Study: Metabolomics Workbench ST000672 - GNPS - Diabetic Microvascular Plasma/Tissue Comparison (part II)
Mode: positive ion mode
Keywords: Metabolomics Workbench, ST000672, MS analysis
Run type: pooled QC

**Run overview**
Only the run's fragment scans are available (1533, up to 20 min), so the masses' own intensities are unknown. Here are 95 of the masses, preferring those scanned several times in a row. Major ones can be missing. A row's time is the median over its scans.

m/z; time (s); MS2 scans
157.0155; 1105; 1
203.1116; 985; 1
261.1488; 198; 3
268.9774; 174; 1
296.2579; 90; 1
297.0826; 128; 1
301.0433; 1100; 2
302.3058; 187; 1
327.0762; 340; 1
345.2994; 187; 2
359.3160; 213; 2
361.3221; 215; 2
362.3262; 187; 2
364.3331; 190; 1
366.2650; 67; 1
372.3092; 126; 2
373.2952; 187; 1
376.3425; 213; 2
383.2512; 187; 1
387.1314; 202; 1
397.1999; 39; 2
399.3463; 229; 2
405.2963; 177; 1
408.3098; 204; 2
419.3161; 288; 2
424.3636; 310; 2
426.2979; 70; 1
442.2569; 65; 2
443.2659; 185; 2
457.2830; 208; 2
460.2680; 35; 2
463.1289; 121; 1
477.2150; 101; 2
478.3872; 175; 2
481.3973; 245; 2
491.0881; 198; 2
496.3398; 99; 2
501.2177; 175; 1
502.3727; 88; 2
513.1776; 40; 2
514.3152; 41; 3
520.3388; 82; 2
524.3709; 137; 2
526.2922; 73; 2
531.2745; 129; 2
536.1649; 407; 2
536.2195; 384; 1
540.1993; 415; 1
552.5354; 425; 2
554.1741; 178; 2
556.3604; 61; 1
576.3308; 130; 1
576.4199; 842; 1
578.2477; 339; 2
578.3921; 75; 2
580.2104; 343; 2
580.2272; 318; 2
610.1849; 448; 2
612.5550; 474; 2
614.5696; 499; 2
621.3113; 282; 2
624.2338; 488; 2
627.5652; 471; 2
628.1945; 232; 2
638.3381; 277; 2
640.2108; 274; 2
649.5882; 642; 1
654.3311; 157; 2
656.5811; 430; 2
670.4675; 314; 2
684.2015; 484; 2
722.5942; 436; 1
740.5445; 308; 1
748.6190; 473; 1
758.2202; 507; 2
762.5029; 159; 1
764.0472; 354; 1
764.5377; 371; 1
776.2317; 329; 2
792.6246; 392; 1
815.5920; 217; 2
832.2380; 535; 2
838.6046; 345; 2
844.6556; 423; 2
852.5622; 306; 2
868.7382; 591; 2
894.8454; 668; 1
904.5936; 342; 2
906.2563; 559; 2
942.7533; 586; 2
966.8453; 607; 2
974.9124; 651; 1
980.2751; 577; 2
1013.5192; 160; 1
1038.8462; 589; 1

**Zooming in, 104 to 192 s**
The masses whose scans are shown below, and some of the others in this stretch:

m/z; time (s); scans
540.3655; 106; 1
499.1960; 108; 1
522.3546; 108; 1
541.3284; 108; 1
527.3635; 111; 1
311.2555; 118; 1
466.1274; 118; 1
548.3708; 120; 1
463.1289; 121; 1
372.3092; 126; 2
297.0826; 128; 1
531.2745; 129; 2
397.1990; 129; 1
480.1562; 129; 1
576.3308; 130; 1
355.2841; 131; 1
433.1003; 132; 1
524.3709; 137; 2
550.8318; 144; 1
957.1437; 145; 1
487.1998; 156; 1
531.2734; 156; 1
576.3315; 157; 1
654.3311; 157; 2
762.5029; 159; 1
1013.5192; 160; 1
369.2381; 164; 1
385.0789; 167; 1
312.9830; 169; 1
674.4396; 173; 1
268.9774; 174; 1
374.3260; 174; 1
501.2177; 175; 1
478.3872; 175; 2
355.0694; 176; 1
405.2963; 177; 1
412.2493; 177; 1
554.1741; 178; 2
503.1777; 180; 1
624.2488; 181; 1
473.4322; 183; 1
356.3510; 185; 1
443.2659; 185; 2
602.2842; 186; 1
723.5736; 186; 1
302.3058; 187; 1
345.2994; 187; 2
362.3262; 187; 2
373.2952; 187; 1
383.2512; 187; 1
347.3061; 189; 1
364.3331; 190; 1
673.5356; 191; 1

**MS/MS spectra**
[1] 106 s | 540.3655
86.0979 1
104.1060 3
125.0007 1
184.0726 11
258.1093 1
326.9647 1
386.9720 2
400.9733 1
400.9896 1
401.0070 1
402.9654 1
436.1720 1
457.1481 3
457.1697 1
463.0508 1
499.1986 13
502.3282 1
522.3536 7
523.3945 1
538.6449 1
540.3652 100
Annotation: Tentative composition C26H55NO8P+. Another ion of the same compound would help confirm this.

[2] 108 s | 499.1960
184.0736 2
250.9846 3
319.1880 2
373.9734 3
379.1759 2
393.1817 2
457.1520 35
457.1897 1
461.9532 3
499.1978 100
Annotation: Tentative composition C22H38NaO7P2+. Another ion of the same compound would help confirm this.
Assigned peaks: 499.1978 C22H38NaO7P2+ (precursor) | 457.1520 C19H32NaO7P2+ | 319.1880 C17H28NaO4+ | 250.9846 C5H10NaO6P2+

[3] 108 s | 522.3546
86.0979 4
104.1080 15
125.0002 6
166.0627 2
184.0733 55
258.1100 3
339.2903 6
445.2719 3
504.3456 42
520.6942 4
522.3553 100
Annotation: LPC 18:1, C26H52NO7P, [M+H]+; lysophosphatidylcholine by its class-specific fragments. Double-bond position and branching are not determined.
Assigned peaks: 522.3553 C26H53NO7P+ (precursor) | 504.3456 C26H51NO6P+ | 445.2719 C23H42O6P+ | 339.2903 C21H39O3+ | 258.1100 C8H21NO6P+ | 184.0733 C5H15NO4P+ | 166.0627 C5H13NO3P+ | 125.0002 C2H6O4P+ | 104.1080 C5H14NO+

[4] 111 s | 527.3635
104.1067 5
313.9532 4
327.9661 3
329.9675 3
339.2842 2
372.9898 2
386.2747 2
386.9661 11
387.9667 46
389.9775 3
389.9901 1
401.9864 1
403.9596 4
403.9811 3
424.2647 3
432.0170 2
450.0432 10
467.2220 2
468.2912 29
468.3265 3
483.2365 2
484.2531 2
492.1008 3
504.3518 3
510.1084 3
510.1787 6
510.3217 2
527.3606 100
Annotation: Neutral losses: C3H9N to 468.2912. Fragments with one fitting formula: 104.1067 C5H14NO+.

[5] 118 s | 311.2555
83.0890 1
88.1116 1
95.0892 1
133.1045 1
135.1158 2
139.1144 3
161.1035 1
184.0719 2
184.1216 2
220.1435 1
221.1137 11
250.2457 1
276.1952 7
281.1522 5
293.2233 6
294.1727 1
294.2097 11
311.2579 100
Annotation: Tentative composition C19H35O3+. This spectrum alone may not be enough to confirm it.

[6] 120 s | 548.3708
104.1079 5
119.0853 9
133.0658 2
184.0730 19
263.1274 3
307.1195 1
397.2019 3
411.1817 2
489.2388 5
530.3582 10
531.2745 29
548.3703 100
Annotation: lysophosphatidylcholine; LPC 20:2; C28H54NO7P; [M+H]+.
Assigned peaks: 548.3703 C28H55NO7P+ (precursor) | 530.3582 C28H53NO6P+ | 263.1274 C15H19O4+ | 184.0730 C5H15NO4P+ | 133.0658 C9H9O+ | 119.0853 C9H11+ | 104.1079 C5H14NO+

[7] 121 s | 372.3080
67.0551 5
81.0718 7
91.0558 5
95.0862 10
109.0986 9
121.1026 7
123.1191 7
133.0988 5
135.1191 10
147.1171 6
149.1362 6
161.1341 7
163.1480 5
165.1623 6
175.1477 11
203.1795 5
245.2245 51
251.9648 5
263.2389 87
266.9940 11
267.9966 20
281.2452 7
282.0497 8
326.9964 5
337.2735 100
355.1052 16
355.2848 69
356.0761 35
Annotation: Candidate ion formulas, none certain: C21H42NO4+ 0.51. If right, neutral C21H38O4, [M+NH4]+. If C21H42NO4+: assigned ions: 355.2848 C21H39O4+, 337.2735 C21H37O3+, 263.2389 C18H31O+, 203.1795 C15H23+, 175.1477 C13H19+, 163.1480 C12H19+, 147.1171 C11H15+, 95.0862 C7H11+, 67.0551 C5H7+. Neutral losses: H2O + NH3 to 337.2735.

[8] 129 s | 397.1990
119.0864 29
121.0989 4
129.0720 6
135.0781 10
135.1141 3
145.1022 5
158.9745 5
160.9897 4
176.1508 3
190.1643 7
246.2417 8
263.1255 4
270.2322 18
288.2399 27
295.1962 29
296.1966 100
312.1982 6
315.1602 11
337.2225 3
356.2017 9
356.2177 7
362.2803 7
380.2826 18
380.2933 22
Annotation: Tentative composition C22H30NaO5+.

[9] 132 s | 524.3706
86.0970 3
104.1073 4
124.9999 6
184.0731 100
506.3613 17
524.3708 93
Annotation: Lipid: LPC 18:0 (C26H54NO7P, [M+H]+). Branching and the place of the chain on the backbone are not determined.
Assigned peaks: 524.3708 C26H55NO7P+ (precursor) | 506.3613 C26H53NO6P+ | 184.0731 C5H15NO4P+ | 124.9999 C2H6O4P+

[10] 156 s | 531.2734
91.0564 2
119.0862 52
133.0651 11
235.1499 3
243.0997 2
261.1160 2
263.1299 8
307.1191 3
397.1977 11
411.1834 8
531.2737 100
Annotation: Candidate ion formulas, none certain: C25H43N2O8S+ 0.13. Fragments with one fitting formula: 119.0862 C9H11+.

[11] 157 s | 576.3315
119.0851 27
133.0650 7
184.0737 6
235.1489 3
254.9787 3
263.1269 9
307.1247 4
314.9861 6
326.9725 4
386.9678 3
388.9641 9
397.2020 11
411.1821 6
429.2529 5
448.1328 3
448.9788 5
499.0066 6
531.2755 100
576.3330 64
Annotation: Neutral losses: C2H7N to 531.2755. Fragments with one fitting formula: 119.0851 C9H11+.

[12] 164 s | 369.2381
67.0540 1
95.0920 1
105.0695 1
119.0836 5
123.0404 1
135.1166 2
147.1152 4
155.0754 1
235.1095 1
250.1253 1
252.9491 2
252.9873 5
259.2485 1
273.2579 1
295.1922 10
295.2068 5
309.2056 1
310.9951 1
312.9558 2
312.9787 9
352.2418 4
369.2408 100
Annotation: Fragments with one fitting formula: 135.1166 C10H15+, 105.0695 C8H9+, 67.0540 C5H7+.

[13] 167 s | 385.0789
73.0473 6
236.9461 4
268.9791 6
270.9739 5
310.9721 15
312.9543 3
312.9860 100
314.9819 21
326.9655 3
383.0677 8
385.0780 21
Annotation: Likely inorganic or metal-containing ion.

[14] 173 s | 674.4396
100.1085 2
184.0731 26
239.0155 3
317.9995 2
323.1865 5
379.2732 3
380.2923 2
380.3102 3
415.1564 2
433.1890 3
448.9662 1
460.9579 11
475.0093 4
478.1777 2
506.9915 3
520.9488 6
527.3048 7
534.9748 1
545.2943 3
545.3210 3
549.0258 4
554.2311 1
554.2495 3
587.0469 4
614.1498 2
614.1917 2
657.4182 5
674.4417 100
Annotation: A weak lead: PS 29:1, C35H66NO10P, [M+H-H2O]+.
Assigned peaks: 674.4417 C35H65NO9P+ (precursor) | 657.4182 C35H62O9P+ | 527.3048 C27H46NO7P+• | 433.1890 C19H32NO8P+• | 380.2923 C19H43NO4P+ | 323.1865 C18H27O5+ | 184.0731 C5H15NO4P+

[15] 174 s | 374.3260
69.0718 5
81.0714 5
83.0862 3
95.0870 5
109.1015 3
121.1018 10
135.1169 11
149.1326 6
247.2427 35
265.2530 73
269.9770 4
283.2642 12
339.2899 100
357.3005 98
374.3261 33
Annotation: [M+NH4]+ of MG 18:1, C21H40O4.
Assigned peaks: 374.3261 C21H44NO4+ (precursor) | 357.3005 C21H41O4+ | 339.2899 C21H39O3+ | 283.2642 C18H35O2+ | 265.2530 C18H33O+ | 247.2427 C18H31+ | 149.1326 C11H17+ | 135.1169 C10H15+ | 121.1018 C9H13+

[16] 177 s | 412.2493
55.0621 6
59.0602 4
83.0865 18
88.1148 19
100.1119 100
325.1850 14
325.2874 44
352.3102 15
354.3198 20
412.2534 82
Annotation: Fragments with one fitting formula: 100.1119 C6H14N+, 83.0865 C6H11+.

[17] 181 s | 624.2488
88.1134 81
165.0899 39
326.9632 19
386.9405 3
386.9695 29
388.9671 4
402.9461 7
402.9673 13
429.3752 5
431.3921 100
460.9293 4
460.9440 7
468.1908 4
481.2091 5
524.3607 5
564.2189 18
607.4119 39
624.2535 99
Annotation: Tentative composition C26H42NO16+.

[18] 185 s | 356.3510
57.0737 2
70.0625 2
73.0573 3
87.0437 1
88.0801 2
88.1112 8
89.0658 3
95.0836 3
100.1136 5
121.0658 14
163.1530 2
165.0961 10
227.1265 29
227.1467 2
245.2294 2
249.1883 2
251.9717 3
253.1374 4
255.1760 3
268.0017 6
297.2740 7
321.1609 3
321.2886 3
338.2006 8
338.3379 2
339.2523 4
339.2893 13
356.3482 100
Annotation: Fragments with one fitting formula: 121.0658 C8H9O+, 88.1112 C5H14N+.

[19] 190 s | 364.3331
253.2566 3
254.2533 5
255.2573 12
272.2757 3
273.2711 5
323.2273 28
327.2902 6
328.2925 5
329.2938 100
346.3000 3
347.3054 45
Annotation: Tentative composition C20H47NO2P+. Another ion of the same compound would help confirm this.

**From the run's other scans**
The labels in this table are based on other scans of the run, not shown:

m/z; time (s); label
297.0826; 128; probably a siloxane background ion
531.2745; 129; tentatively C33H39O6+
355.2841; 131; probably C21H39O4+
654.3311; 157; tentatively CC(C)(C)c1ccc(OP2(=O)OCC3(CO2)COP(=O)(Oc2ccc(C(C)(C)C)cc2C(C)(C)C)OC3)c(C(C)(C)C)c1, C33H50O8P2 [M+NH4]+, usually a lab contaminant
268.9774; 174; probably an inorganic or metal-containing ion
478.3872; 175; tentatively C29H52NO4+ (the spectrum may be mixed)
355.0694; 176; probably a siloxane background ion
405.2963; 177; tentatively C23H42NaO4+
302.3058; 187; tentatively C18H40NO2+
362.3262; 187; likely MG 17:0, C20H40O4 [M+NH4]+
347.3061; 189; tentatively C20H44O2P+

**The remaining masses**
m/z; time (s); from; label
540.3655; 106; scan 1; tentatively C26H55NO8P+
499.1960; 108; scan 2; tentatively C22H38NaO7P2+
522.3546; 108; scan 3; LPC 18:1, C26H52NO7P [M+H]+
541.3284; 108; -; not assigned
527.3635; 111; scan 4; not assigned
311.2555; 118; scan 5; tentatively C19H35O3+
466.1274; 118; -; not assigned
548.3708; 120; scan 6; LPC 20:2, C28H54NO7P [M+H]+
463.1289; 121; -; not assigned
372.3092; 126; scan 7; not assigned
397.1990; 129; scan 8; tentatively C22H30NaO5+
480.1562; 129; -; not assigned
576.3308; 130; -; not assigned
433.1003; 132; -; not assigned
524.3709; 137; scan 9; LPC 18:0, C26H54NO7P [M+H]+
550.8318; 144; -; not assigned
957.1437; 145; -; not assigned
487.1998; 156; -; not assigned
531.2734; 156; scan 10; not assigned
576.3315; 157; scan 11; not assigned
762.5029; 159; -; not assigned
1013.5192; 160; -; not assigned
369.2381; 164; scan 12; not assigned
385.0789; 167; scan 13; probably an inorganic or metal-containing ion
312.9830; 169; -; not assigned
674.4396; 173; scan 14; tentatively PS 29:1, C35H66NO10P [M+H-H2O]+
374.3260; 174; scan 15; MG 18:1, C21H40O4 [M+NH4]+
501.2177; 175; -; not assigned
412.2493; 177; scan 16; not assigned
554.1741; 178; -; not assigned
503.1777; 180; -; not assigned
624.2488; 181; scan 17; tentatively C26H42NO16+
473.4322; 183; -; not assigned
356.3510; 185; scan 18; not assigned
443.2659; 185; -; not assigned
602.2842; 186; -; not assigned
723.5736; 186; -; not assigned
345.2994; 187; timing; probably [M+H]+ of the molecule that gives 362.3262 (likely MG 17:0)
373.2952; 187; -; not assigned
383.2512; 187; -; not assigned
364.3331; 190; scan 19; tentatively C20H47NO2P+
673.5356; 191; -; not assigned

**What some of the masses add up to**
- At 187 s, 2 masses probably come from one molecule, likely MG 17:0 (C20H40O4): 362.3262 [M+NH4]+ and 345.2994 [M+H]+.